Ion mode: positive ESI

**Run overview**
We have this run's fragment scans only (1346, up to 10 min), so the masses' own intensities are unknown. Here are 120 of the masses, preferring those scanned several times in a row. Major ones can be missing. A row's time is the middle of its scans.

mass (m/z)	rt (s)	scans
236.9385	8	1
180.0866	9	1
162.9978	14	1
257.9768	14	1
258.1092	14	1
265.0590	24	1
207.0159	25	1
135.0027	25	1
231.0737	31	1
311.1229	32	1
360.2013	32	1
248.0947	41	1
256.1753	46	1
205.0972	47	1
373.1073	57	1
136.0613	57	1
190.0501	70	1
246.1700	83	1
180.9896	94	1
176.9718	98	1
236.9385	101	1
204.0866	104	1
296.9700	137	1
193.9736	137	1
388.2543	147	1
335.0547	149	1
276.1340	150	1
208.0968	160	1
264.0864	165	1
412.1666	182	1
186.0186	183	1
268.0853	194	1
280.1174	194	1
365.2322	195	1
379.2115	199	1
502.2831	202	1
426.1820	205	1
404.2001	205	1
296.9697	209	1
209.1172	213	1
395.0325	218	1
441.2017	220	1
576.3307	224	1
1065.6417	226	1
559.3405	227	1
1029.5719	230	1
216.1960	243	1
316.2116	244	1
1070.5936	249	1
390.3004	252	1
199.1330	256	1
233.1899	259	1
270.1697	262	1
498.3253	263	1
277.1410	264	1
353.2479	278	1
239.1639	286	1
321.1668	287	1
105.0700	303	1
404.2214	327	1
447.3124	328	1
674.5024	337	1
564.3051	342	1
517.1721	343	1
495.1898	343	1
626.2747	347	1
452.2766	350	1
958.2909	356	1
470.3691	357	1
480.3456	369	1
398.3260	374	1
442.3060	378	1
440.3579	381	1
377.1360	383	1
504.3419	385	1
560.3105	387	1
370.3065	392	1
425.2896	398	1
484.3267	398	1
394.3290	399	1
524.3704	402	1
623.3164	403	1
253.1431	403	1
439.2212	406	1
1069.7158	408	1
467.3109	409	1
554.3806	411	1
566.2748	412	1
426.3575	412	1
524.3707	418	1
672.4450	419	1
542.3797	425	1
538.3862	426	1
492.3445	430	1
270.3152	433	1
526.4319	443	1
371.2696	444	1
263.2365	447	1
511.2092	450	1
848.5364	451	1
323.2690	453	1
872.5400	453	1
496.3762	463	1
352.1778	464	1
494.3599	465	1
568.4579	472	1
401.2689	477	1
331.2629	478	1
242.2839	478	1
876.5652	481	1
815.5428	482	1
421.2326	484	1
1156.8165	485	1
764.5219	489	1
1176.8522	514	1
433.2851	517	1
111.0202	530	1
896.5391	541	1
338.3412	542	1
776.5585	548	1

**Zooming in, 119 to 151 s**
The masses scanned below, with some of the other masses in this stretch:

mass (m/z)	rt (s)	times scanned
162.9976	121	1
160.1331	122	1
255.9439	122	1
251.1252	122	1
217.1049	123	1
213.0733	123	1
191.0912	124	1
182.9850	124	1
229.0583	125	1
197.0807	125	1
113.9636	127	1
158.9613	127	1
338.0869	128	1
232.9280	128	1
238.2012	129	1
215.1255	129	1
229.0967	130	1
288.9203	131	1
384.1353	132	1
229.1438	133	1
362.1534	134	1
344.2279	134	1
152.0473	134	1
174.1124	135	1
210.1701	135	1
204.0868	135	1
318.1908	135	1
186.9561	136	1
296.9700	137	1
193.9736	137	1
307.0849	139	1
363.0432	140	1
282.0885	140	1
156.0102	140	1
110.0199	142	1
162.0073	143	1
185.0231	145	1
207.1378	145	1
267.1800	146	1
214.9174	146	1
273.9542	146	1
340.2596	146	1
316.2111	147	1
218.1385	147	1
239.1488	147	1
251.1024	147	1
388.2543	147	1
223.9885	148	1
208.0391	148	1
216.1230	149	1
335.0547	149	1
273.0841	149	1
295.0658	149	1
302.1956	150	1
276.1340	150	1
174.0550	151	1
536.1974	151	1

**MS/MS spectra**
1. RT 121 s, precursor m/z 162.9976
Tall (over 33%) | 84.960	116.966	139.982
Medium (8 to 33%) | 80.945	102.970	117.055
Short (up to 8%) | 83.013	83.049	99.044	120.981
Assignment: Likely inorganic or metal-containing ion. This scan alone may not settle the call. (p = 0.75)

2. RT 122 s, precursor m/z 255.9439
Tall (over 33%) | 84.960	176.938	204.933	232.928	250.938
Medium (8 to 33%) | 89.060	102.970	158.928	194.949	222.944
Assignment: Likely inorganic or metal-containing ion. (p = 0.80)

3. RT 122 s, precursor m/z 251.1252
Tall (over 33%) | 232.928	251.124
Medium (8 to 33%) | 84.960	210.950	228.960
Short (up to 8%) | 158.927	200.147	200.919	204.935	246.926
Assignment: Likely inorganic or metal-containing ion. (p = 0.80)

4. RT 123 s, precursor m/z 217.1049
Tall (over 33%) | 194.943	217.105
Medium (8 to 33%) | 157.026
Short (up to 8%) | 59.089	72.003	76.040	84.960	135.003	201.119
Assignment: Tentative composition C9H14N4NaO+. This scan alone may not settle the call.

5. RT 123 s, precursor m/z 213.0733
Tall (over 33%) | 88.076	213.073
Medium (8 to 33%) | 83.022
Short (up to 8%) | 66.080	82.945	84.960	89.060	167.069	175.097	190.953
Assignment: Ion formula C8H14NaO5+; adduct and structure open. This ion alone may not settle the call.

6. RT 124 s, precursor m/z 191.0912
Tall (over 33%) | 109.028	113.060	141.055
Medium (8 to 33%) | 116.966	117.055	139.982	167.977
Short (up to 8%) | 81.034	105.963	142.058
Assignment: Likely formula C8H14O5 ([M+H]+, ion C8H15O5+). (p = 0.83).
Structure candidates for C8H14O5 [M+H]+, most likely first: 1,3-dimethoxycyclohex-4-ene-1,2,3-triol, COC1(O)C=CCC(O)(OC)C1O (0.08) | COC1CC2OC(CO)C(O)C2O1 (0.06) | 8-methoxy-3-methyl-2,5-dioxabicyclo[2.2.2]octane-3,7-diol, COC1C(O)C2COC1C(C)(O)O2 (0.04) | none of these (0.82)
Fragment ions: 141.055: C7H9O3+ | 117.055: C5H9O3+ (loss of C3H6O2) | 113.060: C6H9O2+ (loss of C2H6O3) | 109.028: C6H5O2+ | 81.034: C5H5O+

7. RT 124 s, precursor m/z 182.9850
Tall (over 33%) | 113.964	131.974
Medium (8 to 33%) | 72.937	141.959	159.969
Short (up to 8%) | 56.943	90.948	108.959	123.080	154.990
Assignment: Likely inorganic or metal-containing ion. (p = 0.80)

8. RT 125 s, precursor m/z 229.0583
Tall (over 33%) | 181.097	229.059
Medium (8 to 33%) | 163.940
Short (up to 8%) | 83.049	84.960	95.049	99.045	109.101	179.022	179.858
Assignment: By mass alone: 99.045 C5H7O2+, 95.049 C6H7O+, 83.049 C5H7O+. No confident formula. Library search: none.

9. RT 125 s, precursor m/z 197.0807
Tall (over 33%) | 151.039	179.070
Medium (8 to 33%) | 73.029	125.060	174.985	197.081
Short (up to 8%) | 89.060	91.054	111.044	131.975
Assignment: Tentatively beta-Hydroxypropiovanillone, COc1cc(C(=O)CCO)ccc1O (C10H12O4, [M+H]+). (p = 0.55). Class: Organooxygen compounds.
Structure candidates for C10H12O4 [M+H]+, most likely first: beta-Hydroxypropiovanillone, COc1cc(C(=O)CCO)ccc1O (0.55) | 3-hydroxy-1-(3-hydroxy-4-methoxyphenyl)propan-1-one, COc1ccc(C(=O)CCO)cc1O (0.03) | none of these (0.42)
Fragment ions: 197.081: C10H13O4+ precursor | 179.070: C10H11O3+ (loss of H2O) | 151.039: C8H7O3+ (loss of C2H6O) | 125.060: C7H9O2+ (loss of C3H4O2) | 91.054: C7H7+ (loss of C3H6O4) | 89.060: C4H9O2+ (loss of C6H4O2) | 73.029: C3H5O2+ (loss of C7H8O2)

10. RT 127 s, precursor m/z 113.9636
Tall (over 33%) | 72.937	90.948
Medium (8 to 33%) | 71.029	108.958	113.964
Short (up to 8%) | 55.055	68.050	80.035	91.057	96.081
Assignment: Likely iron adduct ion: FeC2H4NO+. (p = 0.97)

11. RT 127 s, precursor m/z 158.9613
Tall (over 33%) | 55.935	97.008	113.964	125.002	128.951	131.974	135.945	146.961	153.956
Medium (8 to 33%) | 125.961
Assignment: Likely salt cluster ion. (p = 0.80)

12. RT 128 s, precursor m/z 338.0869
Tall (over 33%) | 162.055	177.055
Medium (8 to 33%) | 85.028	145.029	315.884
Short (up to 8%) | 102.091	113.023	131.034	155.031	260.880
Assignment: Tentative composition C15H16NO8+. (p = 0.77). Class: Organooxygen compounds.
Fragment ions: 177.055: C10H9O3+ (loss of C5H7NO5) | 162.055: C9H8NO2+ (loss of C6H8O6) | 145.029: C9H5O2+ (loss of C6H11NO6) | 113.023: C5H5O3+ | 85.028: C4H5O2+

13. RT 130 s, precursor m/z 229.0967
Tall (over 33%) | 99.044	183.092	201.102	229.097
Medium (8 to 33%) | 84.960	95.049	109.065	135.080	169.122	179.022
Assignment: Ion formula C13H13N2O2+; adduct and structure open. (p = 0.98).
Fragment ions: 229.097: C13H13N2O2+ precursor | 201.102: C12H13N2O+ (loss of CO) | 183.092: C12H11N2+ (loss of CH2O2) | 135.080: C9H11O+ (loss of C4H2N2O) | 109.065: C7H9O+ (loss of C6H4N2O) | 99.044: C5H7O2+ (loss of C8H6N2) | 95.049: C6H7O+ (loss of C7H6N2O)

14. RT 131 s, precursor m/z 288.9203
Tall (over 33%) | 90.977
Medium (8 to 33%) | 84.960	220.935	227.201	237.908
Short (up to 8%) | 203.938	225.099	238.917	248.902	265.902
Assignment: Likely inorganic or metal-containing ion. (p = 0.80)

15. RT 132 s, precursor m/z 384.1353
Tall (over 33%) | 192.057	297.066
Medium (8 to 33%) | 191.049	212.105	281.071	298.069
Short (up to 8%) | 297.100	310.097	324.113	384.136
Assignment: Ranked ion formulas (unconfirmed): C20H19FN3O4+ 0.08. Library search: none.

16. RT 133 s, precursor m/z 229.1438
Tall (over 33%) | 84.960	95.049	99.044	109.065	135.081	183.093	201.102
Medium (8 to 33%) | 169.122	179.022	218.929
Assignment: Tentative composition C12H21O4+. This ion alone may not settle the call. (p = 0.89).
Fragment ions: 169.122: C10H17O2+ (loss of C2H4O2) | 135.081: C9H11O+ | 109.065: C7H9O+ (loss of C5H12O3) | 99.044: C5H7O2+ (loss of C7H14O2) | 95.049: C6H7O+ (loss of C6H14O3)

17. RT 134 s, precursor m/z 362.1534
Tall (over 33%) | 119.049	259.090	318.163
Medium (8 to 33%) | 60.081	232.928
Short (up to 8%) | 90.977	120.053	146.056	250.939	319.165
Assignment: Neutral losses: CO2 to 318.163. Ranked ion formulas (unconfirmed): C18H24N3O3S+ 0.83. The first would be C18H23N3O3S as [M+H]+. Assuming C18H24N3O3S+: fragments: 318.163 C17H24N3OS+, 259.090 C14H15N2OS+, 119.049 C8H7O+, 60.081 C3H10N+. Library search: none.

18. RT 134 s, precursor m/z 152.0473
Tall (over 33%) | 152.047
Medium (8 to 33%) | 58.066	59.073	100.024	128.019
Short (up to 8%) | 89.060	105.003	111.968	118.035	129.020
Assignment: By mass alone: 89.060 C4H9O2+, 58.066 C3H8N+. Possible markers: 89.060 (polyethylene glycol unit). No confident formula. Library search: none.

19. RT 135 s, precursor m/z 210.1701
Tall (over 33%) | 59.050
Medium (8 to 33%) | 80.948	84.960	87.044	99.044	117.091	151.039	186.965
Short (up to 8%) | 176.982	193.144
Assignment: Likely formula C9H20O4 ([M+NH4]+, ion C9H24NO4+). (p = 0.98). Class: Organooxygen compounds.
Structure candidates for C9H20O4 [M+NH4]+, most likely first: 2-[2-(2-hydroxypropoxy)propoxy]propan-1-ol, CC(O)COC(C)COC(C)CO (0.21) | none of these (0.79)
Fragment ions: 193.144: C9H21O4+ (loss of NH3) | 117.091: C6H13O2+ | 99.044: C5H7O2+ | 87.044: C4H7O2+ | 59.050: C3H7O+

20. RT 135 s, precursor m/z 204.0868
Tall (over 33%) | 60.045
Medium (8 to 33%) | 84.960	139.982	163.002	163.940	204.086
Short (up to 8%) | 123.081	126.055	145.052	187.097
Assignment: Tentative composition C8H14NO5+. The call may need more than this one scan. (p = 0.82).
Structure candidates, most likely first: N-Acetyl-glucopyranosylamine, CC(=O)NC1OC(CO)C(O)C(O)C1O as [M+H-H2O]+ (0.07) | CC(=O)NC1=CC(O)C(O)C(CO)O1 as [M+H]+ (0.04) | none of these (0.89)
Fragment ions: 204.086: C8H14NO5+ precursor | 126.055: C6H8NO2+ (loss of C2H6O3) | 60.045: C2H6NO+ (loss of C6H8O4)

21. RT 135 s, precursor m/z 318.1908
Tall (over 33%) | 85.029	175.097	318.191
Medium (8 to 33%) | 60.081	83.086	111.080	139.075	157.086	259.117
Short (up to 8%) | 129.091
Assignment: A weak lead: CAR 8:1;O2, C15H27NO6, [M+H]+. (p = 0.52).
Fragment ions: 318.191: C15H28NO6+ precursor | 259.117: C12H19O6+ (loss of C3H9N) | 175.097: C8H15O4+ (loss of C7H13NO2) | 157.086: C8H13O3+ (loss of C7H15NO3) | 139.075: C8H11O2+ (loss of C7H17NO4) | 129.091: C7H13O2+ (loss of C8H15NO4) | 111.080: C7H11O+ | 85.029: C4H5O2+ | 83.086: C6H11+ | 60.081: C3H10N+

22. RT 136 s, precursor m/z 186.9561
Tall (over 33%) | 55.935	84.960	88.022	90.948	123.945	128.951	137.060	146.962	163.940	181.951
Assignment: Likely inorganic or metal-containing ion. (p = 0.80)

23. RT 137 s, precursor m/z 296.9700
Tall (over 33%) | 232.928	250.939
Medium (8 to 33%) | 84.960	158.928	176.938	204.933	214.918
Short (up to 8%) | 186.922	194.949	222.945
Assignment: Likely inorganic or metal-containing ion. (p = 0.80)

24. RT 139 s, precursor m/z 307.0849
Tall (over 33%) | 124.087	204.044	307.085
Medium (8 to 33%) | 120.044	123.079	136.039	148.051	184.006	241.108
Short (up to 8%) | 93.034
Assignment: [M+H]+ of C13H14N4O3S, probably Cc1cc(C)nc(NS(=O)(=O)c2ccc(NC=O)cc2)n1. (p = 0.73).
Structure candidates for C13H14N4O3S [M+H]+, most likely first: Cc1cc(C)nc(NS(=O)(=O)c2ccc(NC=O)cc2)n1 (0.73) | none of these (0.27)
Fragment ions: 307.085: C13H15N4O3S+ precursor | 241.108: C13H13N4O+ (loss of H2O2S) | 204.044: C6H10N3O3S+ (loss of C7H5N) | 184.006: C7H6NO3S+ (piece *S(=O)(=O)c1ccc(NC=O)cc1) | 148.051: C7H6N3O+ (loss of C6H9NO2S) | 136.039: C7H6NO2+ (loss of C6H9N3OS) | 124.087: C6H10N3+ (piece *Nc1nc(C)cc(C)n1) | 123.079: C6H9N3+• | 120.044: C7H6NO+ (piece *c1ccc(NC=O)cc1) | 93.034: C6H5O+

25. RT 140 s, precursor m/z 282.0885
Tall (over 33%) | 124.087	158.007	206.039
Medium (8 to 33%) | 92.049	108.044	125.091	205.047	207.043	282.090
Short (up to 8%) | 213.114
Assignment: By mass alone: 124.087 C6H10N3+, 108.044 C6H6NO+, 92.049 C6H6N+. No confident formula. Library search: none.

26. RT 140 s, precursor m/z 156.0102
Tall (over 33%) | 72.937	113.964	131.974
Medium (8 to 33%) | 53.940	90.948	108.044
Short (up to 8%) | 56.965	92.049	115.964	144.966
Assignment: Likely inorganic or metal-containing ion. (p = 0.80)

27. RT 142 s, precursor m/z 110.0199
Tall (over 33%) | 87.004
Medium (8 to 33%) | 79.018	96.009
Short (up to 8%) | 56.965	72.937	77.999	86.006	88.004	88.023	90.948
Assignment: Likely inorganic or metal-containing ion. This scan alone may not settle the call. (p = 0.90)

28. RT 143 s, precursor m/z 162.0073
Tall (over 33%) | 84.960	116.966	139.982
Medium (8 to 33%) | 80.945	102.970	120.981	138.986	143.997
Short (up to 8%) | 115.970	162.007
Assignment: Likely inorganic or metal-containing ion. (p = 0.80)

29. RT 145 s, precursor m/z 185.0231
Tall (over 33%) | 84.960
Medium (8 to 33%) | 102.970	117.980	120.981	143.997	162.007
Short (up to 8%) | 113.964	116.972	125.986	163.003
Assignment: Likely calcium adduct ion: CaC5H9N2O3+. (p = 0.93)

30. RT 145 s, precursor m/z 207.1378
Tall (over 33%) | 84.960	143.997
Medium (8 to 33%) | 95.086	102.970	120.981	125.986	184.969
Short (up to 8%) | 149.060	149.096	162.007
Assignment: Ion formula C13H19O2+; adduct and structure open. This scan alone may not settle the call. Much of the strong signal is not assigned to this ion.

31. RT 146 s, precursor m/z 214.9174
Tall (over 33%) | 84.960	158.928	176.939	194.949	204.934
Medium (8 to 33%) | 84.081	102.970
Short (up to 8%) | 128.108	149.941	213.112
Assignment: Likely inorganic or metal-containing ion. (p = 0.80)

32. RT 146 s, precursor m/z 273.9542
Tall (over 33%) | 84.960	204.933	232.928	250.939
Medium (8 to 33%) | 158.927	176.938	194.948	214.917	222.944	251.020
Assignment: Likely inorganic or metal-containing ion. (p = 0.80)

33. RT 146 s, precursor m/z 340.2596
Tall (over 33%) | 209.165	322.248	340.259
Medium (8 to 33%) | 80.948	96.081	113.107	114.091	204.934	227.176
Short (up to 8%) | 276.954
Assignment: [M+H]+ of C18H33N3O3, probably O=C1CCCCCNC(=O)CCCCCNC(=O)CCCCCN1. (p = 0.72).
Structure candidates for C18H33N3O3 [M+H]+, most likely first: O=C1CCCCCNC(=O)CCCCCNC(=O)CCCCCN1 (0.72) | none of these (0.28)
Fragment ions: 340.259: C18H34N3O3+ precursor | 322.248: C18H32N3O2+ (loss of H2O) | 227.176: C12H23N2O2+ (loss of C6H11NO) | 209.165: C12H21N2O+ (loss of C6H13NO2) | 114.091: C6H12NO+ | 113.107: C6H13N2+ | 96.081: C6H10N+

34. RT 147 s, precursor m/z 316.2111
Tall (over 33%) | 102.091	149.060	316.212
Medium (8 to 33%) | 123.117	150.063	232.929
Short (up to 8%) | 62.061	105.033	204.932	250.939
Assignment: Likely formula C16H29NO5 ([M+H]+, ion C16H30NO5+). (p = 0.86).
Structure candidates for C16H29NO5 [M+H]+, most likely first: COC(=O)CCC(=O)OCCN1C(C)(C)CC(O)CC1(C)C (0.21) | COC(=O)CCC(=O)OC1CC(C)(C)N(CCO)C(C)(C)C1 (in silico) (0.06) | none of these (0.73)
Fragment ions: 316.212: C16H30NO5+ precursor | 149.060: C9H9O2+ | 123.117: C9H15+ (loss of C7H15NO5) | 105.033: C7H5O+ | 102.091: C5H12NO+ | 62.061: C2H8NO+

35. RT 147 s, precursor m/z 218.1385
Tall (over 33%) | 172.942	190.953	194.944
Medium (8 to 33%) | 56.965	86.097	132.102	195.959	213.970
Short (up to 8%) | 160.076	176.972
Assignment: Ion formula C10H20NO4+; adduct and structure open. Much of the strong signal is not assigned to this ion.

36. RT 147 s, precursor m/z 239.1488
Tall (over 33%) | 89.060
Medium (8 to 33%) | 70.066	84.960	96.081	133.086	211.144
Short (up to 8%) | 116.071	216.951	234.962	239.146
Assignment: By mass alone: 133.086 C6H13O3+, 116.071 C5H10NO2+, 96.081 C6H10N+, 89.060 C4H9O2+, 70.066 C4H8N+. Possible markers: 133.086 (polyethylene glycol unit), 89.060 (polyethylene glycol unit). No confident formula. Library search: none.

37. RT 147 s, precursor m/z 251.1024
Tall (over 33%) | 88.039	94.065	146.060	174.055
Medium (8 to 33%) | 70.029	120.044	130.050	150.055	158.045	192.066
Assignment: [M+H]+ of C12H14N2O4; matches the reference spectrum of CC(=O)NC(CC(=O)c1ccccc1N)C(=O)O.
Fragment ions: 192.066: C10H10NO3+ (piece *C(CC(=O)c1ccccc1N)C(=O)O) | 174.055: C10H8NO2+ (loss of C2H7NO2) | 158.045: C6H8NO4+ (piece *C(=O)CC(NC(C)=O)C(=O)O) | 150.055: C8H8NO2+ (loss of C4H7NO2) | 146.060: C9H8NO+ (loss of C3H7NO3) | 130.050: C5H8NO3+ (piece *CC(NC(C)=O)C(=O)O) | 120.044: C7H6NO+ (piece *C(=O)c1ccccc1N) | 94.065: C6H8N+ (piece *c1ccccc1N) | 88.039: C3H6NO2+ (loss of C9H9NO2) | 70.029: C3H4NO+ (loss of C9H11NO3)

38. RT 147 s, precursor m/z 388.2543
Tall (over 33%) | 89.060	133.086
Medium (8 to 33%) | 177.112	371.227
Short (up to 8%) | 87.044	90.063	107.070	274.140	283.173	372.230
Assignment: [M+NH4]+ of C16H34O9, probably Octaethylene glycol, OCCOCCOCCOCCOCCOCCOCCOCCO. (p = 0.73). Class: Organooxygen compounds.
Structure candidates for C16H34O9 [M+NH4]+, most likely first: Octaethylene glycol, OCCOCCOCCOCCOCCOCCOCCOCCO (0.73) | none of these (0.27)
Fragment ions: 371.227: C16H35O9+ (loss of NH3) | 177.112: C8H17O4+ (piece *CCOCCOCCOCCO) | 133.086: C6H13O3+ (piece *CCOCCOCCO) | 89.060: C4H9O2+ (piece *CCOCCO)

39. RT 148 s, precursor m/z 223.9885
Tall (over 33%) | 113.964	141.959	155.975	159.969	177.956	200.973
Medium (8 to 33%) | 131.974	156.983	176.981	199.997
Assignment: Likely inorganic or metal-containing ion. (p = 0.80)

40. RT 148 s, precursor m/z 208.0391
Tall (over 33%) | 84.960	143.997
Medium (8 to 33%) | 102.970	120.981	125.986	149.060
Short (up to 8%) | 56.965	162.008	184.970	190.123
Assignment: Likely calcium adduct ion: CaC7H10N3O2+. (p = 0.80)

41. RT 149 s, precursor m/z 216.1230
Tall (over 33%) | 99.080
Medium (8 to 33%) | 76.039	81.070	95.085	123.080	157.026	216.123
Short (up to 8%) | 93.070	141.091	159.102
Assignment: Likely formula C10H17NO4 ([M+H]+, ion C10H18NO4+). (p = 0.96). Class: Carboxylic acids and derivatives.
Structure candidates for C10H17NO4 [M+H]+, most likely first: CC1CCCC(CC(=O)NCC(=O)O)O1 (in silico) (0.15) | none of these (0.85)
Fragment ions: 216.123: C10H18NO4+ precursor | 159.102: C8H15O3+ (loss of C2H3NO) | 141.091: C8H13O2+ (loss of C2H5NO2) | 123.080: C8H11O+ (loss of C2H7NO3) | 99.080: C6H11O+ (loss of C4H7NO3) | 95.085: C7H11+ (loss of C3H7NO4) | 81.070: C6H9+ (loss of C4H9NO4) | 76.039: C2H6NO2+ (loss of C8H12O2)

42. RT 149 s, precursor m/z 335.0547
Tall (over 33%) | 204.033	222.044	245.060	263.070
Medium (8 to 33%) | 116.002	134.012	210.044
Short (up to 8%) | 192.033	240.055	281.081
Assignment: Likely calcium adduct ion: CaC13H15N2O6+. (p = 0.62)

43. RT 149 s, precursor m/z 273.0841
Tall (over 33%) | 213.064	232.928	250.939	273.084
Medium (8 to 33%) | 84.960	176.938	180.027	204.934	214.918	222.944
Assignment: Elutes with scan 37, and the two masses fit one molecule, C12H14N2O4, as [M+H]+ there and [M+Na]+ here. The ion is then C12H14N2NaO4+.

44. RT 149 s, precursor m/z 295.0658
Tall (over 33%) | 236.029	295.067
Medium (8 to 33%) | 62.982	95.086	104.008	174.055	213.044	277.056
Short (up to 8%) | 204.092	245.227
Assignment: Appears at about the same time as scan 37, and the two masses fit one molecule, C12H14N2O4, as [M+H]+ there and [M+2Na-H]+ here. Going by this scan only: Ranked ion formulas (unconfirmed): C14H16ClN2OS+ 0.43. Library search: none.

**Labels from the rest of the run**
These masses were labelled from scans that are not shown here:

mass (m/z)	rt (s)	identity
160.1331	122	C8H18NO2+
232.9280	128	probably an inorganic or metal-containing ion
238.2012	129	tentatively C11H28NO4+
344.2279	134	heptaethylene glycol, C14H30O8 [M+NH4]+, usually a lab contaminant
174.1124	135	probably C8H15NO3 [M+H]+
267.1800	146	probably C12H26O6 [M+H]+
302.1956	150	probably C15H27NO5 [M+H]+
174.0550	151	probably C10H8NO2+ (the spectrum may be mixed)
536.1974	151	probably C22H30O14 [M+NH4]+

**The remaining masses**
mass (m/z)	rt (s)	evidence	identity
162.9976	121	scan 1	probably an inorganic or metal-containing ion
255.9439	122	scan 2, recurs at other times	probably an inorganic or metal-containing ion (perhaps background, or a peak's tail)
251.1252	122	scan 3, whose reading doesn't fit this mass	no label
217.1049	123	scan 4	tentatively C9H14N4NaO+
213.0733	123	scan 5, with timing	probably [M+Na]+ of the molecule that gives 191.0912 (C8H14O5)
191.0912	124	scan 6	probably C8H14O5 [M+H]+
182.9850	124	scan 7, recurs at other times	probably an inorganic or metal-containing ion (perhaps background, or a peak's tail)
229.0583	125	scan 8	no label
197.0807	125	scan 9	tentatively beta-Hydroxypropiovanillone, C10H12O4 [M+H]+
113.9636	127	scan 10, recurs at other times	probably an iron adduct ion (perhaps background, or a peak's tail)
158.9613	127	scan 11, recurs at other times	probably a salt cluster ion (perhaps background, or a peak's tail)
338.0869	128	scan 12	tentatively C15H16NO8+
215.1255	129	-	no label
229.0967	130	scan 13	C13H13N2O2+
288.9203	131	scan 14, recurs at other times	probably an inorganic or metal-containing ion (perhaps background, or a peak's tail)
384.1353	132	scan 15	no label
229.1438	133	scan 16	tentatively C12H21O4+
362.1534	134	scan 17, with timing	probably [M+2Na-H]+ of the molecule that gives 318.1908 (tentatively CAR 8:1;O2)
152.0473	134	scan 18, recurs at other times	no label (perhaps background, or a peak's tail)
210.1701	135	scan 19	probably C9H20O4 [M+NH4]+
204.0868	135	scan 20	tentatively C8H14NO5+
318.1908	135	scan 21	tentatively CAR 8:1;O2, C15H27NO6 [M+H]+
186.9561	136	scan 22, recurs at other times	probably an inorganic or metal-containing ion (perhaps background, or a peak's tail)
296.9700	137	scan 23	probably an inorganic or metal-containing ion
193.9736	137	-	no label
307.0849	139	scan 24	likely Cc1cc(C)nc(NS(=O)(=O)c2ccc(NC=O)cc2)n1, C13H14N4O3S [M+H]+
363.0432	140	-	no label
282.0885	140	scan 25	no label
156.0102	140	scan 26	probably an inorganic or metal-containing ion
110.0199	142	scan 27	probably an inorganic or metal-containing ion
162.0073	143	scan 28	probably an inorganic or metal-containing ion
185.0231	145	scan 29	probably a calcium adduct ion
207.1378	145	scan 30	probably C13H19O2+ (the spectrum may be mixed)
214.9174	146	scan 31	probably an inorganic or metal-containing ion
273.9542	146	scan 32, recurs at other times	probably an inorganic or metal-containing ion (perhaps background, or a peak's tail)
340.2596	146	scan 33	likely O=C1CCCCCNC(=O)CCCCCNC(=O)CCCCCN1, C18H33N3O3 [M+H]+, usually a lab contaminant
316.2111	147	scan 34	probably C16H29NO5 [M+H]+
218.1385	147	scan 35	probably C10H20NO4+ (the spectrum may be mixed)
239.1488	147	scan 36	no label
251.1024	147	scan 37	putatively CC(=O)NC(CC(=O)c1ccccc1N)C(=O)O, C12H14N2O4 [M+H]+
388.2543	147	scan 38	likely Octaethylene glycol, C16H34O9 [M+NH4]+, usually a lab contaminant
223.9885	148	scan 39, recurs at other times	probably an inorganic or metal-containing ion (perhaps background, or a peak's tail)
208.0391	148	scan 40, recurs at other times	probably a calcium adduct ion (perhaps background, or a peak's tail)
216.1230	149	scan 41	probably C10H17NO4 [M+H]+
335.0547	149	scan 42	probably a calcium adduct ion
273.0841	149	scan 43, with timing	probably [M+Na]+ of the molecule that gives 251.1024 (putatively CC(=O)NC(CC(=O)c1ccccc1N)C(=O)O)
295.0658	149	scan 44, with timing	probably [M+2Na-H]+ of the molecule that gives 251.1024 (putatively CC(=O)NC(CC(=O)c1ccccc1N)C(=O)O)
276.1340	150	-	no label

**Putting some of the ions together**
- At 124 s, 2 masses probably come from one molecule, C8H14O5: 191.0912 [M+H]+ and 213.0733 [M+Na]+.
- At 135 s, 2 masses probably come from one molecule, tentatively CAR 8:1;O2 (C15H27NO6): 318.1908 [M+H]+ and 362.1534 [M+2Na-H]+.
- At 147 s, 3 masses probably come from one molecule, putatively CC(=O)NC(CC(=O)c1ccccc1N)C(=O)O (C12H14N2O4): 251.1024 [M+H]+, 273.0841 [M+Na]+ and 295.0658 [M+2Na-H]+.